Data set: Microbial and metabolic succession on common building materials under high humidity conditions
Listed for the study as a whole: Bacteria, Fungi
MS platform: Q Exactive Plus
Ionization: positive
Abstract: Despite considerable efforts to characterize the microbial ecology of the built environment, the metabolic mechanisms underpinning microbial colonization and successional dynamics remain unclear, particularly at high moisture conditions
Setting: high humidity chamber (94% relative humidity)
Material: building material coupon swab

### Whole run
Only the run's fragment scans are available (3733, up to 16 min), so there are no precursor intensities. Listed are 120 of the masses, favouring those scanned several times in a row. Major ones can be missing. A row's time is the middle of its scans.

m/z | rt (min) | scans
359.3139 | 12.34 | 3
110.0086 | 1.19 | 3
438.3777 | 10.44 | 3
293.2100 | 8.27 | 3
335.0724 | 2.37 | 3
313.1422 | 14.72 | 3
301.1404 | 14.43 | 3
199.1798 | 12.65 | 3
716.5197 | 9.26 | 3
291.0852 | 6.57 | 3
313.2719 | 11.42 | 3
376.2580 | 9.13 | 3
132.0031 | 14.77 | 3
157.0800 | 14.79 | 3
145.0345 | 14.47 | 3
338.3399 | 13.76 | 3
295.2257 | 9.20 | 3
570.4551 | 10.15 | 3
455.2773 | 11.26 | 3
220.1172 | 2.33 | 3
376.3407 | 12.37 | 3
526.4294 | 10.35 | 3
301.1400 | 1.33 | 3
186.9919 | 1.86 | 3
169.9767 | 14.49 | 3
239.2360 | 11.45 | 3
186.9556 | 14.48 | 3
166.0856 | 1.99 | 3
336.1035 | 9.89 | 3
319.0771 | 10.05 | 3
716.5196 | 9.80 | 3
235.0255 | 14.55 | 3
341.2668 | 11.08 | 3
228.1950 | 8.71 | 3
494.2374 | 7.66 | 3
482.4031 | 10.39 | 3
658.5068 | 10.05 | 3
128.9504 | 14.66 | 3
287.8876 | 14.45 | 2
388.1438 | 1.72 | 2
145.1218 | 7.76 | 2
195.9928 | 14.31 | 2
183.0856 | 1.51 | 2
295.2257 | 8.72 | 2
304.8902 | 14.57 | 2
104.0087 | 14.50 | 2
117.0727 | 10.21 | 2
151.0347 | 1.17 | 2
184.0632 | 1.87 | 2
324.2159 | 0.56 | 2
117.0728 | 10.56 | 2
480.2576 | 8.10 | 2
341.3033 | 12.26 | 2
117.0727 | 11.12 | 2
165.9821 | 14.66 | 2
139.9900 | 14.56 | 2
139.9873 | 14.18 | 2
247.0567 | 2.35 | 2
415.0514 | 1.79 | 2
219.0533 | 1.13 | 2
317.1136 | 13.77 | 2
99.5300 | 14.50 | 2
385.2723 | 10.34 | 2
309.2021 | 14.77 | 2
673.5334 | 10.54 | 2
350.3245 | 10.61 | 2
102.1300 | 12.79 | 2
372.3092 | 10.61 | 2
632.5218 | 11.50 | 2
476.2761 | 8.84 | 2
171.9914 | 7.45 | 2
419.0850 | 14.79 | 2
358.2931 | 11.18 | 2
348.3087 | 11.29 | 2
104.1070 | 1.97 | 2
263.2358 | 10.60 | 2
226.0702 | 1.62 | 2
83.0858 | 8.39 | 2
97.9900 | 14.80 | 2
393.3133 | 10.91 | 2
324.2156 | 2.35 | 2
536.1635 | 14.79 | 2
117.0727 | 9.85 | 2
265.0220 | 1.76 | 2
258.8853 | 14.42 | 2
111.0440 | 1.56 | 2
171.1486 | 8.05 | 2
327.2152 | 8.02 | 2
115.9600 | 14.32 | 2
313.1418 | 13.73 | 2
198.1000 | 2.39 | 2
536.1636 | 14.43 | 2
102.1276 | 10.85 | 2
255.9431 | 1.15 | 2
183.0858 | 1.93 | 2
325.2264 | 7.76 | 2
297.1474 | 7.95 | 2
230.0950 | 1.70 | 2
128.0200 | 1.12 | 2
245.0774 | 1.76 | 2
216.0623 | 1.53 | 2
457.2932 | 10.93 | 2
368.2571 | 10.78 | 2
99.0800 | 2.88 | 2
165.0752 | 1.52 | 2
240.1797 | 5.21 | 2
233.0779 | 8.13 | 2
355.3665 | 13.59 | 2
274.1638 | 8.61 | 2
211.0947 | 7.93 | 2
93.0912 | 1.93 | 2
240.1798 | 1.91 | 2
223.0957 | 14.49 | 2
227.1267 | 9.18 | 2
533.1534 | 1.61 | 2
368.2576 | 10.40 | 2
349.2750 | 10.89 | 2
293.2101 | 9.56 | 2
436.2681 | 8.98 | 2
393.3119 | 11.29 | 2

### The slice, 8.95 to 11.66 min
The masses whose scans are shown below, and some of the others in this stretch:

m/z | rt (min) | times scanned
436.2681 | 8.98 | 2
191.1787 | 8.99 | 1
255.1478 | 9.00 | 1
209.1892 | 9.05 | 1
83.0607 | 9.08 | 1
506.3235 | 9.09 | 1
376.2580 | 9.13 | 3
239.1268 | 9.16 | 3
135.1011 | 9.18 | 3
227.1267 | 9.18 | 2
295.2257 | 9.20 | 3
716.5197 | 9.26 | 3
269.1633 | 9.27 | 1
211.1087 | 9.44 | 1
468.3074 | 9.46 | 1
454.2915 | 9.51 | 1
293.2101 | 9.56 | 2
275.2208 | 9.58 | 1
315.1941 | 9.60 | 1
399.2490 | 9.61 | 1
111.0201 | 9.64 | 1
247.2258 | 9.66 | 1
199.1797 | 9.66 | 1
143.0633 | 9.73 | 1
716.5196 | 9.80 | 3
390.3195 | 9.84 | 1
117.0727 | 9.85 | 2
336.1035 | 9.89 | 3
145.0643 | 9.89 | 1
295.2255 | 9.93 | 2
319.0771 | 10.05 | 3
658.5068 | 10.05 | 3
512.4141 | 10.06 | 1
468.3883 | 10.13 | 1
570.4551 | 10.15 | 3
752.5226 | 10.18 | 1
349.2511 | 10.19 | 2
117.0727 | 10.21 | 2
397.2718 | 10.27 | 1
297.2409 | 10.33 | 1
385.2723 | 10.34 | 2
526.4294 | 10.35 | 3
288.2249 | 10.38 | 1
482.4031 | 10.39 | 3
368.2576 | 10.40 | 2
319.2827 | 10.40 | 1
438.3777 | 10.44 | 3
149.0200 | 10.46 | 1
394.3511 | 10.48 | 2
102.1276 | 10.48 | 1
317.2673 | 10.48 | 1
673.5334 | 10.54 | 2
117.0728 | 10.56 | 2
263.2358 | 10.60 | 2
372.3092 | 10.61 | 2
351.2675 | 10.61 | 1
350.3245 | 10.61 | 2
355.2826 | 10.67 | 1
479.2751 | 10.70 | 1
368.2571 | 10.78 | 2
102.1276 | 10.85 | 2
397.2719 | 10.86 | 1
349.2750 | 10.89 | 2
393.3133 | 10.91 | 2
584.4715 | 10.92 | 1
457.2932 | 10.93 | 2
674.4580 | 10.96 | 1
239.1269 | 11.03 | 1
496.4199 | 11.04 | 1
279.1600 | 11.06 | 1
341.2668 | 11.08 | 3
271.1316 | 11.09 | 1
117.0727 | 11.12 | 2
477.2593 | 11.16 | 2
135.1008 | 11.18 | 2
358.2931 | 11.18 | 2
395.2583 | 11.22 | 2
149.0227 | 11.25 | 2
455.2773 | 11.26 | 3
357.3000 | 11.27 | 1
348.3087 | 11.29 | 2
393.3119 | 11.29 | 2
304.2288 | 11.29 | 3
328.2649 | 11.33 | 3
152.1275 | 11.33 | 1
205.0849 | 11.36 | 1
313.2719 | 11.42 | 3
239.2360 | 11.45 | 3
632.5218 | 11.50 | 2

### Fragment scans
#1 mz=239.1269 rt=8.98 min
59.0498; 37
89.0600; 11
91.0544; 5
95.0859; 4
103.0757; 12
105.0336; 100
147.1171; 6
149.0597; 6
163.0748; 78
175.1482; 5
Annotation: Ion C13H19O4+, likely [M+H]+ of C13H18O4; structure open.
Annotated peaks: 59.0498: C3H7O+; 89.0600: C4H9O2+; 91.0544: C7H7+; 95.0859: C7H11+; 103.0757: C5H11O2+; 105.0336: C7H5O+; 147.1171: C11H15+ loss of C2H4O4; 149.0597: C9H9O2+ loss of C4H10O2; 163.0748: C10H11O2+ loss of C3H8O2
Candidates for C13H18O4 [M+H]+, with the chance of each: 2-[2-(2-methoxyethoxy)ethoxy]-1-phenylethanone, COCCOCCOCC(=O)c1ccccc1, p=14%; 1-(2-hydroxypropoxy)propan-2-yl benzoate, CC(O)COCC(C)OC(=O)c1ccccc1, p=9%; none of these, p=77%

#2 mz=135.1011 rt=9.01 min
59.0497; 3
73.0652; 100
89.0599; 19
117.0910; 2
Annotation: Ion formula C6H15O3+; adduct and structure open. Class: Organooxygen compounds.
Annotated peaks: 73.0652: C4H9O+ loss of C2H6O2; 89.0599: C4H9O2+ loss of C2H6O

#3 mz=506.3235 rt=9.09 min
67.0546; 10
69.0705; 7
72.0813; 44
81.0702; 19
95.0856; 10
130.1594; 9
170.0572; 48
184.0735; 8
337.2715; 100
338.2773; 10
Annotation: Ion formula C25H49NO7P+; adduct and structure open. Class: Glycerophospholipids.
Annotated peaks: 67.0546: C5H7+; 69.0705: C5H9+; 72.0813: C4H10N+; 81.0702: C6H9+; 95.0856: C7H11+; 130.1594: C8H20N+; 170.0572: C4H13NO4P+; 184.0735: C5H15NO4P+

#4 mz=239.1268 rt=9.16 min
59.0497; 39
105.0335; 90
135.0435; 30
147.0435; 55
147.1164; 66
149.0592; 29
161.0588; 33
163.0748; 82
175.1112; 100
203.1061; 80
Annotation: Ion C13H19O4+, likely [M+H]+ of C13H18O4; structure open.
Annotated peaks: 59.0497: C3H7O+; 105.0335: C7H5O+; 135.0435: C8H7O2+; 147.1164: C11H15+ loss of C2H4O4; 149.0592: C9H9O2+ loss of C4H10O2; 161.0588: C10H9O2+; 163.0748: C10H11O2+ loss of C3H8O2; 175.1112: C12H15O+ loss of CH2O2 + H2O; 203.1061: C13H15O2+ loss of 2 H2O
Candidates for C13H18O4 [M+H]+, with the chance of each: Sporothriolide, C=C1C(=O)OC2C(CCCCCC)OC(=O)C12, p=6%; CCCCC=C1OC(=O)C2=C1CCC(O)C2O, p=4%; none of these, p=90%

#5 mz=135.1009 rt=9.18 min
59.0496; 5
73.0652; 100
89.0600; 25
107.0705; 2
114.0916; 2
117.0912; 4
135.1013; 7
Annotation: Ion formula C6H15O3+; adduct and structure open. Class: Organooxygen compounds.
Annotated peaks: 59.0496: C3H7O+ loss of C3H8O2; 73.0652: C4H9O+ loss of C2H6O2; 89.0600: C4H9O2+ loss of C2H6O; 117.0912: C6H13O2+ loss of H2O; 135.1013: C6H15O3+ precursor

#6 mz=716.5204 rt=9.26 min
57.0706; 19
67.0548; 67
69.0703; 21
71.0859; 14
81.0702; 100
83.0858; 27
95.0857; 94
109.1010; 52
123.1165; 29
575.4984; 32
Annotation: phosphatidylethanolamine; PE 34:2; C39H74NO8P; [M+H]+.
Annotated peaks: 57.0706: C4H9+; 67.0548: C5H7+; 69.0703: C5H9+; 71.0859: C5H11+; 81.0702: C6H9+; 83.0858: C6H11+; 95.0857: C7H11+; 109.1010: C8H13+; 123.1165: C9H15+

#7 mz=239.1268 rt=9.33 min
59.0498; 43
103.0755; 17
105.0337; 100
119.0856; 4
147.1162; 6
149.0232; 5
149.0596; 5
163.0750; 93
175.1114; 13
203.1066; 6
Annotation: Ion C13H19O4+, likely [M+H]+ of C13H18O4; structure open.
Annotated peaks: 59.0498: C3H7O+; 103.0755: C5H11O2+; 105.0337: C7H5O+; 119.0856: C9H11+; 147.1162: C11H15+ loss of C2H4O4; 149.0596: C9H9O2+ loss of C4H10O2; 163.0750: C10H11O2+ loss of C3H8O2; 175.1114: C12H15O+ loss of CH2O2 + H2O; 203.1066: C13H15O2+ loss of 2 H2O
Candidates for C13H18O4 [M+H]+, with the chance of each: 2-[2-(2-methoxyethoxy)ethoxy]-1-phenylethanone, COCCOCCOCC(=O)c1ccccc1, p=14%; 1-(2-hydroxypropoxy)propan-2-yl benzoate, CC(O)COCC(C)OC(=O)c1ccccc1, p=9%; none of these, p=77%

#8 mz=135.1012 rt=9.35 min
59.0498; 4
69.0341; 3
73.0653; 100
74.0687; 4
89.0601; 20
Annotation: Ion formula C6H15O3+; adduct and structure open. Class: Organooxygen compounds.
Annotated peaks: 73.0653: C4H9O+ loss of C2H6O2; 89.0601: C4H9O2+ loss of C2H6O

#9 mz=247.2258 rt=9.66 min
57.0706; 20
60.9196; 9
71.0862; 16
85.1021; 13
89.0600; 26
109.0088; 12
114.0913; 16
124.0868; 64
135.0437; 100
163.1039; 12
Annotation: Tentative composition C14H31O3+.

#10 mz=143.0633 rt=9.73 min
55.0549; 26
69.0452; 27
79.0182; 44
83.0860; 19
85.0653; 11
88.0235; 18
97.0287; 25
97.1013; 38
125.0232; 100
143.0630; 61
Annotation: Tentative composition C6H11N2S+. The call may need more than this one scan. Some main peaks are unassigned, so the spectrum may be mixed.

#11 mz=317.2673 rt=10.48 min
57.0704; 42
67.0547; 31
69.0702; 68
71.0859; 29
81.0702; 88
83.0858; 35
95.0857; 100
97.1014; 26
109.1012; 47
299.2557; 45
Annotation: A weak lead: MG 15:0, C18H36O4, [M+H]+.
Annotated peaks: 57.0704: C4H9+; 67.0547: C5H7+; 69.0702: C5H9+; 71.0859: C5H11+; 81.0702: C6H9+; 83.0858: C6H11+; 95.0857: C7H11+; 97.1014: C7H13+; 109.1012: C8H13+

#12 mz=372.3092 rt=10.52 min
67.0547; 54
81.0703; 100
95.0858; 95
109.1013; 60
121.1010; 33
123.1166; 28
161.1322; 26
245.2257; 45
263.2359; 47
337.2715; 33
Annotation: [M+NH4]+ of MG 18:2, C21H38O4; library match, given at the level the spectrum supports. Compound class: monoacylglycerol.
Annotated peaks: 81.0703: C6H9+; 95.0858: C7H11+; 109.1013: C8H13+; 121.1010: C9H13+; 123.1166: C9H15+; 161.1322: C12H17+; 245.2257: C18H29+; 263.2359: C18H31O+

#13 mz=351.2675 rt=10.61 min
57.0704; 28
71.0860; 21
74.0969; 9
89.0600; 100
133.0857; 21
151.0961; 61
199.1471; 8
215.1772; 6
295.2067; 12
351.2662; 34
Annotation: Ion formula C25H35O+; adduct and structure open. A better scan would help confirm this. Some main peaks are unassigned, so the spectrum may be mixed.

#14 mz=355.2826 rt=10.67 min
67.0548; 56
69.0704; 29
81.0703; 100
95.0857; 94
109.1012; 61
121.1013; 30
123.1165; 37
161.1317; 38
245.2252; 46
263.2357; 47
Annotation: Comes out with scan 12, and the two masses fit one molecule, C21H38O4, as [M+NH4]+ there and [M+H]+ here. That would make the ion C21H39O4+.
Annotated peaks: 67.0548: C5H7+; 69.0704: C5H9+; 81.0703: C6H9+; 95.0857: C7H11+; 109.1012: C8H13+; 121.1013: C9H13+; 123.1165: C9H15+; 161.1317: C12H17+; 245.2252: C18H29+; 263.2357: C18H31O+ loss of C3H8O3

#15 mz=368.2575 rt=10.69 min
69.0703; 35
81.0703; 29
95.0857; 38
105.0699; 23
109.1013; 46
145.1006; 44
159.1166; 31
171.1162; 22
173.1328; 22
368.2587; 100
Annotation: Tentative composition C24H34NO2+. A better scan would help confirm this.
Annotated peaks: 69.0703: C5H9+; 81.0703: C6H9+; 95.0857: C7H11+; 105.0699: C8H9+; 109.1013: C8H13+; 145.1006: C11H13+; 159.1166: C12H15+; 171.1162: C13H15+; 173.1328: C13H17+; 368.2587: C24H34NO2+ precursor

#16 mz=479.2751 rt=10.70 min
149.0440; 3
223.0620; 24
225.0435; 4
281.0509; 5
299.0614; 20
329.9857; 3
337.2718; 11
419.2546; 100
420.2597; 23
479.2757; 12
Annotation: Ion C28H40NaO5+, likely [M+Na]+ of C28H40O5; structure open.
Annotated peaks: 419.2546: C26H36NaO3+ loss of C2H4O2; 479.2757: C28H40NaO5+ precursor
Candidates for C28H40O5 [M+Na]+, with the chance of each: CC(=O)OC1CC2C(C)(C)C(=O)C=CC2(C)C2CCC3(C)C(=CCC3C(CO)CC=O)C12C, p=19%; Aszonapyrone A, C=C1CCC2C(C)(CCC3C(C)(C)C(OC(C)=O)CCC32C)C1Cc1c(O)cc(C)oc1=O, p=7%; Sartorypyrone A, C=C1CCC(OC(C)=O)C(C)(C)C1CCC(C)=CCCC(C)=CCc1c(O)cc(C)oc1=O, p=6%; none of these, p=68%

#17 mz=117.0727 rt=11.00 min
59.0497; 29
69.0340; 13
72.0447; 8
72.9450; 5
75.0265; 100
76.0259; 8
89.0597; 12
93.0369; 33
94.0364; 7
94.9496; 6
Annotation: Ion formula C6H13S+; adduct and structure open. A better scan would help confirm this.
Annotated peaks: 75.0265: C3H7S+ loss of C3H6

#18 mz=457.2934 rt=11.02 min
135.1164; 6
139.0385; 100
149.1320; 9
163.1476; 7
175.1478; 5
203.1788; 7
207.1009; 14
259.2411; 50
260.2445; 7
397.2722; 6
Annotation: Ion C28H41O5+, likely [M+H]+ of C28H40O5; structure open. Class: Naphthopyrans.
Annotated peaks: 135.1164: C10H15+; 139.0385: C7H7O3+; 149.1320: C11H17+; 163.1476: C12H19+; 175.1478: C13H19+; 203.1788: C15H23+; 207.1009: C12H15O3+; 259.2411: C19H31+; 397.2722: C26H37O3+ loss of C2H4O2

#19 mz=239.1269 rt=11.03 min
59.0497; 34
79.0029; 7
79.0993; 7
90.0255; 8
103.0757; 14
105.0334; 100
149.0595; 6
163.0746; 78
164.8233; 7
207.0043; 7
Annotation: Ion C13H19O4+, likely [M+H]+ of C13H18O4; structure open.
Annotated peaks: 59.0497: C3H7O+; 103.0757: C5H11O2+; 105.0334: C7H5O+; 149.0595: C9H9O2+ loss of C4H10O2; 163.0746: C10H11O2+ loss of C3H8O2
Candidates for C13H18O4 [M+H]+, with the chance of each: 2-[2-(2-methoxyethoxy)ethoxy]-1-phenylethanone, COCCOCCOCC(=O)c1ccccc1, p=14%; 1-(2-hydroxypropoxy)propan-2-yl benzoate, CC(O)COCC(C)OC(=O)c1ccccc1, p=9%; none of these, p=77%

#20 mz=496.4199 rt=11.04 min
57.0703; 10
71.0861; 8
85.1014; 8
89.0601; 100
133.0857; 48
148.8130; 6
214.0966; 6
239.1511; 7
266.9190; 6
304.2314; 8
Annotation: Tentatively 3,6,9,12,15,18-Hexaoxadotriacontan-1-ol, CCCCCCCCCCCCCCOCCOCCOCCOCCOCCOCCO or a related isomer (C26H54O7, [M+NH4]+). Class: Organooxygen compounds.
Annotated peaks: 57.0703: C4H9+; 71.0861: C5H11+; 85.1014: C6H13+

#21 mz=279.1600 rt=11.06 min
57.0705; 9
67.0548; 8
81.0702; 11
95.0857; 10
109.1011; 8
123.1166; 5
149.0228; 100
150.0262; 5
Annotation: Tentatively Dibutyl phthalate, CCCCOC(=O)c1ccccc1C(=O)OCCCC or a related isomer (C16H22O4, [M+H]+). Class: Benzene and substituted derivatives.
Annotated peaks: 57.0705: C4H9+; 67.0548: C5H7+; 81.0702: C6H9+; 95.0857: C7H11+; 109.1011: C8H13+; 123.1166: C9H15+; 149.0228: C8H5O3+

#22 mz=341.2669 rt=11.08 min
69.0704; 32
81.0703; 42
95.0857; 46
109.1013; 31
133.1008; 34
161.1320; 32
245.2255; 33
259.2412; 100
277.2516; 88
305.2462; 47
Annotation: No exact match. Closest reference: Nephrosteranic acid, CCCCCCCCCCCC1OC(=O)C(C)C1C(=O)O ([M+H]+ 299.2217), shifted by +42.0470 (+C3H6). Ion C20H37O4+, neutral C20H36O4. Suggests C3H6 more (longer chain). The formula is firmer than the structure.
Annotated peaks: 69.0704: C5H9+; 81.0703: C6H9+; 95.0857: C7H11+; 109.1013: C8H13+; 133.1008: C10H13+; 161.1320: C12H17+; 259.2412: C19H31+; 277.2516: C19H33O+ loss of CH2O2 + H2O; 305.2462: C20H33O2+ loss of 2 H2O

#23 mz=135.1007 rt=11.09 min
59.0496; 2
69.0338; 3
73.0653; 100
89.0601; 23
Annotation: Ion formula C6H15O3+; adduct and structure open. Class: Organooxygen compounds.
Annotated peaks: 73.0653: C4H9O+ loss of C2H6O2; 89.0601: C4H9O2+ loss of C2H6O

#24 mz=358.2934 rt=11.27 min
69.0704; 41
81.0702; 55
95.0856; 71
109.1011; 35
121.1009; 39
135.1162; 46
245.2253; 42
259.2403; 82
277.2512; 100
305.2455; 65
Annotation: Ion C20H40NO4+, likely [M+NH4]+ of C20H36O4; structure open.
Annotated peaks: 69.0704: C5H9+; 81.0702: C6H9+; 95.0856: C7H11+; 109.1011: C8H13+; 121.1009: C9H13+; 135.1162: C10H15+; 245.2253: C18H29+; 277.2512: C19H33O+

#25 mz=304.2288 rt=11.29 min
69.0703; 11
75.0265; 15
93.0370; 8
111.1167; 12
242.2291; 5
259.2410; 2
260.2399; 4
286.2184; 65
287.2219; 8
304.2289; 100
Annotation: Precursor loses H2O to 286.2184. By mass alone: 111.1167 C8H15+, 69.0703 C5H9+. Tentative formulas, best first: C16H34NO2S+, score 0.45.

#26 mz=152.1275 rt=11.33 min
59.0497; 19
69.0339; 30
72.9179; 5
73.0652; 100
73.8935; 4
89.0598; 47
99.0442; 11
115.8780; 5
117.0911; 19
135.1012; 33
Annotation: [M+NH4]+ of C6H14O3, probably 2-(2-Ethoxyethoxy)ethanol, CCOCCOCCO. Class: Organooxygen compounds.
Annotated peaks: 59.0497: C3H7O+; 69.0339: C4H5O+; 73.0652: C4H9O+; 89.0598: C4H9O2+; 117.0911: C6H13O2+ loss of H2O + NH3; 135.1012: C6H15O3+ loss of NH3
Candidates for C6H14O3 [M+NH4]+, with the chance of each: 2-(2-Ethoxyethoxy)ethanol, CCOCCOCCO, p=77%; none of these, p=23%

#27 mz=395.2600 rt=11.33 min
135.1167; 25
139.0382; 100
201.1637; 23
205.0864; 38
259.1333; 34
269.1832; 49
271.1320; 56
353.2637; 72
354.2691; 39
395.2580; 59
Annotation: By mass alone: 135.1167 C10H15+.

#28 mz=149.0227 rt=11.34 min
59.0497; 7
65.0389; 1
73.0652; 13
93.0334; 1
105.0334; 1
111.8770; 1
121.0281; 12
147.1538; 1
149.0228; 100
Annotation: Ion formula C8H5O3+; adduct and structure open. A better scan would help confirm this.

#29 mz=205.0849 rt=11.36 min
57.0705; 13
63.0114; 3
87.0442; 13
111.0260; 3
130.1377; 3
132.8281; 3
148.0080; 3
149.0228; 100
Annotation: Ion formula C12H13O3+; adduct and structure open.
Annotated peaks: 57.0705: C4H9+; 87.0442: C4H7O2+; 149.0228: C8H5O3+ loss of C4H8

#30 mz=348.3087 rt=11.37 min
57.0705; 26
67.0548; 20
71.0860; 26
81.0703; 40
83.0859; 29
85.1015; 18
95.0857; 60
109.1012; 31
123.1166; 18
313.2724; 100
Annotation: [M+NH4]+ of C19H38O4. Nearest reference: MG 16:0; the fit is partial. Compound class: monoacylglycerol.
Annotated peaks: 71.0860: C5H11+; 81.0703: C6H9+; 83.0859: C6H11+; 85.1015: C6H13+; 95.0857: C7H11+; 109.1012: C8H13+; 123.1166: C9H15+; 313.2724: C19H37O3+ loss of H2O + NH3

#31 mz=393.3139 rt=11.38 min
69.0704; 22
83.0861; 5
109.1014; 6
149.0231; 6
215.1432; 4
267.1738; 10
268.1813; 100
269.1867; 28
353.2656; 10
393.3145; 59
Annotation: Ion formula C28H41O+; adduct and structure open. Class: Steroids and steroid derivatives.
Annotated peaks: 69.0704: C5H9+; 83.0861: C6H11+; 109.1014: C8H13+; 267.1738: C19H23O+; 268.1813: C19H24O+•; 393.3145: C28H41O+ precursor
Candidates for C28H40O [M+H]+, with the chance of each: CC(C)C(C)C=CC(C)C1CC=C2C3=C(CCC21C)C1(C)CCC(=O)C=C1CC3 (in silico), p=10%; none of these, p=90%

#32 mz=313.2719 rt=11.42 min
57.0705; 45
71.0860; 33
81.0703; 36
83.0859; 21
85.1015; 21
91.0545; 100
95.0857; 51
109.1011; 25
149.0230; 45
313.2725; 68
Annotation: Ion formula C19H37O3+; adduct and structure open.
Annotated peaks: 57.0705: C4H9+; 71.0860: C5H11+; 81.0703: C6H9+; 83.0859: C6H11+; 85.1015: C6H13+; 91.0545: C7H7+; 95.0857: C7H11+; 109.1011: C8H13+; 313.2725: C19H37O3+ precursor

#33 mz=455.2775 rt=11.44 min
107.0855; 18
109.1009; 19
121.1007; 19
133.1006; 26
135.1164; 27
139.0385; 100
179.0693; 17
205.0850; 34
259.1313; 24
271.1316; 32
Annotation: Ion formula C28H39O5+; adduct and structure open.
Annotated peaks: 107.0855: C8H11+; 109.1009: C8H13+; 121.1007: C9H13+; 133.1006: C10H13+; 135.1164: C10H15+; 139.0385: C7H7O3+; 179.0693: C10H11O3+; 205.0850: C12H13O3+; 271.1316: C17H19O3+

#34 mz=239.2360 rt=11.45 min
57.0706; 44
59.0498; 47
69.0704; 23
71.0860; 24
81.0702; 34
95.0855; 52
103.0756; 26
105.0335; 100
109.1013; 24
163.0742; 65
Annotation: Ion formula C16H31O+; adduct and structure open. Class: Fatty Acyls.
Annotated peaks: 57.0706: C4H9+; 59.0498: C3H7O+; 69.0704: C5H9+; 71.0860: C5H11+; 81.0702: C6H9+; 95.0855: C7H11+; 109.1013: C8H13+

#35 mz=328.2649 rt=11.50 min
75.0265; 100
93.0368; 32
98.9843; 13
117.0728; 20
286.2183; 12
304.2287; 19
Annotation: Precursor loses C3H6 to 286.2183. Tentative formulas, best first: C19H38NOS+, score 0.30.

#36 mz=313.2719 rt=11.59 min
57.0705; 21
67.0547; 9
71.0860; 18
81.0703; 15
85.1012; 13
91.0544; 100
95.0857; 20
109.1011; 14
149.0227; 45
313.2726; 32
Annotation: Ion formula C19H37O3+; adduct and structure open. Possibly formed in the source.
Annotated peaks: 57.0705: C4H9+; 67.0547: C5H7+; 71.0860: C5H11+; 81.0703: C6H9+; 85.1012: C6H13+; 91.0544: C7H7+; 95.0857: C7H11+; 109.1011: C8H13+; 313.2726: C19H37O3+ precursor

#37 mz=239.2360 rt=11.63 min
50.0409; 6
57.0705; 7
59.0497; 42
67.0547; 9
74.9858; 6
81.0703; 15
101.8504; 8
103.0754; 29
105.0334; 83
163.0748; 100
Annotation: Ion formula C16H31O+; adduct and structure open.

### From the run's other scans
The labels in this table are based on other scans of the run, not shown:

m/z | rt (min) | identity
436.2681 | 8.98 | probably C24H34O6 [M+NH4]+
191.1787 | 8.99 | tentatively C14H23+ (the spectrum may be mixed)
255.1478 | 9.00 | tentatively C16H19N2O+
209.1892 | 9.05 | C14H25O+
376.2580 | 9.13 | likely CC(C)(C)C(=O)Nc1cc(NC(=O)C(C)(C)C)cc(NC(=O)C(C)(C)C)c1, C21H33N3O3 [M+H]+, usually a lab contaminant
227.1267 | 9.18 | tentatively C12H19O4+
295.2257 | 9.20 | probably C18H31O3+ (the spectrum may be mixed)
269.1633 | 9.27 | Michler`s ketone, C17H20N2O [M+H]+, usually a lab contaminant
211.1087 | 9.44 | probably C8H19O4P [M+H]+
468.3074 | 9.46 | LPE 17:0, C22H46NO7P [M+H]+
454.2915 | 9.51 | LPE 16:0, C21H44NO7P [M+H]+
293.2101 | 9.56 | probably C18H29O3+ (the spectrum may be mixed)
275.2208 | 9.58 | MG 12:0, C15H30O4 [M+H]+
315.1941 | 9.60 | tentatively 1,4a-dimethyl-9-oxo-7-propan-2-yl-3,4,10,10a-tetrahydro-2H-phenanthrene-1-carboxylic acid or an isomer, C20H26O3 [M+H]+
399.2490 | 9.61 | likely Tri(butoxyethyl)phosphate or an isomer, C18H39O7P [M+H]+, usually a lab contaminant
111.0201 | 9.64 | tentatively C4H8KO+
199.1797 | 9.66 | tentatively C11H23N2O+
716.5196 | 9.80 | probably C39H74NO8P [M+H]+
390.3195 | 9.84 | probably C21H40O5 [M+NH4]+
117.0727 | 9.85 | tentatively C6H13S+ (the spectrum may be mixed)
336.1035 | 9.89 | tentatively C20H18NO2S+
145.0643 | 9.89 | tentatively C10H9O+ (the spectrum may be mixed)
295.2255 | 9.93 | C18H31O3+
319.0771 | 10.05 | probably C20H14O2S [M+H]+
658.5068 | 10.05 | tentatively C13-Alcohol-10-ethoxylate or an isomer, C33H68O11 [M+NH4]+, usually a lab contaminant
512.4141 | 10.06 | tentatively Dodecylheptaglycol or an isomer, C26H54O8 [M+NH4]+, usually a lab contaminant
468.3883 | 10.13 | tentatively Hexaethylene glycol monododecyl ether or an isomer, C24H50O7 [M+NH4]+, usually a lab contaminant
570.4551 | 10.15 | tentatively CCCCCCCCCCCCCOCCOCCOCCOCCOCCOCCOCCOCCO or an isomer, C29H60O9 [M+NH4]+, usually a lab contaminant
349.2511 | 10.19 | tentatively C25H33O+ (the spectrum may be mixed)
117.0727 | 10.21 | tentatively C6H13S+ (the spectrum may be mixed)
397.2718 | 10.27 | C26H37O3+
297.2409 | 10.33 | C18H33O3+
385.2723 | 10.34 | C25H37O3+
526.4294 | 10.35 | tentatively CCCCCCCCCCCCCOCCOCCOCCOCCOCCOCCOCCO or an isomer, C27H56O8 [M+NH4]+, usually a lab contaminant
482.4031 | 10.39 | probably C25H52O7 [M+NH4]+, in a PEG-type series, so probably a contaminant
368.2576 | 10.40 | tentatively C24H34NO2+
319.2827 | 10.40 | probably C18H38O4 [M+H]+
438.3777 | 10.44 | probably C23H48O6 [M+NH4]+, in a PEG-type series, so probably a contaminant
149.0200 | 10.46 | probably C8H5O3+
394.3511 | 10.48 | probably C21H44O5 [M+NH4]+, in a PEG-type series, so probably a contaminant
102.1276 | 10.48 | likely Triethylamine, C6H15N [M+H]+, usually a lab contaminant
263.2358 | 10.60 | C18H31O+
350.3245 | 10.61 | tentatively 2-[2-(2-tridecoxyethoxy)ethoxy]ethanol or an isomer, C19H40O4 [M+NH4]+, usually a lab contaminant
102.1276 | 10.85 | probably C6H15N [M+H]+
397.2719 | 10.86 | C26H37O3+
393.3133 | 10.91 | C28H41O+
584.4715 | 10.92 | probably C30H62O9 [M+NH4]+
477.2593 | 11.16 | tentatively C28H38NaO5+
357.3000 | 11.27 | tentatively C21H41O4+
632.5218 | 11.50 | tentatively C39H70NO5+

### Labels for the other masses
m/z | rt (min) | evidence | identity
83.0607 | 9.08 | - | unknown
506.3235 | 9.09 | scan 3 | C25H49NO7P+
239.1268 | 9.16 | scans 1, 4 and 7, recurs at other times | probably C13H18O4 [M+H]+ (perhaps background, or a peak's tail)
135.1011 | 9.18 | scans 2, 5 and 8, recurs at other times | C6H15O3+ (perhaps background, or a peak's tail)
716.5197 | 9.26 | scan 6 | PE 34:2, C39H74NO8P [M+H]+
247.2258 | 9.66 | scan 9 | tentatively C14H31O3+
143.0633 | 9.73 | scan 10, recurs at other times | tentatively C6H11N2S+ (the spectrum may be mixed) (perhaps background, or a peak's tail)
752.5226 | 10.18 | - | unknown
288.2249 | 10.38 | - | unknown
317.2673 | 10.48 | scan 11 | tentatively MG 15:0, C18H36O4 [M+H]+
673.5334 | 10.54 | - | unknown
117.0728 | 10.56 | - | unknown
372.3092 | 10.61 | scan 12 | putatively MG 18:2, C21H38O4 [M+NH4]+
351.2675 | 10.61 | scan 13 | probably C25H35O+ (the spectrum may be mixed)
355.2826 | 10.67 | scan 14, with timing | probably [M+H]+ of the molecule that gives 372.3092 (putatively MG 18:2)
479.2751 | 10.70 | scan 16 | probably C28H40O5 [M+Na]+
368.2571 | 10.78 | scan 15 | tentatively C24H34NO2+
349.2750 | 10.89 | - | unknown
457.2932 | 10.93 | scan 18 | probably C28H40O5 [M+H]+
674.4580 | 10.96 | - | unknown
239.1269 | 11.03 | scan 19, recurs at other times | probably C13H18O4 [M+H]+ (perhaps background, or a peak's tail)
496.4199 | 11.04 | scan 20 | tentatively 3,6,9,12,15,18-Hexaoxadotriacontan-1-ol or an isomer, C26H54O7 [M+NH4]+, usually a lab contaminant
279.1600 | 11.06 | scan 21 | tentatively Dibutyl phthalate or an isomer, C16H22O4 [M+H]+, usually a lab contaminant
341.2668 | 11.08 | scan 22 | probably C20H36O4 [M+H]+
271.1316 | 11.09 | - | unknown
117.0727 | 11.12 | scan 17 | probably C6H13S+
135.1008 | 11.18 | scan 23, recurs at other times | C6H15O3+ (perhaps background, or a peak's tail)
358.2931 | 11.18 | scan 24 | probably C20H36O4 [M+NH4]+
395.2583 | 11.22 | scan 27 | unknown
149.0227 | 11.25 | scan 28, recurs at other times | probably C8H5O3+ (perhaps background, or a peak's tail)
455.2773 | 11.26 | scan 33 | C28H39O5+
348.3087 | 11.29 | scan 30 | tentatively MG 16:0 or an isomer, C19H38O4 [M+NH4]+
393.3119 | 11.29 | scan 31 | C28H41O+
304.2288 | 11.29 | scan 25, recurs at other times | unknown (perhaps background, or a peak's tail)
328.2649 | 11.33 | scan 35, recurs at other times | unknown (perhaps background, or a peak's tail)
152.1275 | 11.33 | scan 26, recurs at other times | likely 2-(2-Ethoxyethoxy)ethanol, C6H14O3 [M+NH4]+, usually a lab contaminant (perhaps background, or a peak's tail)
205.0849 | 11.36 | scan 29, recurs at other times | C12H13O3+ (perhaps background, or a peak's tail)
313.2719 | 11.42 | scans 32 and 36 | C19H37O3+
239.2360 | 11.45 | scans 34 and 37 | C16H31O+

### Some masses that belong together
- At 10.61 min, 2 masses probably come from one molecule, putatively MG 18:2 (C21H38O4): 372.3092 [M+NH4]+ and 355.2826 [M+H]+.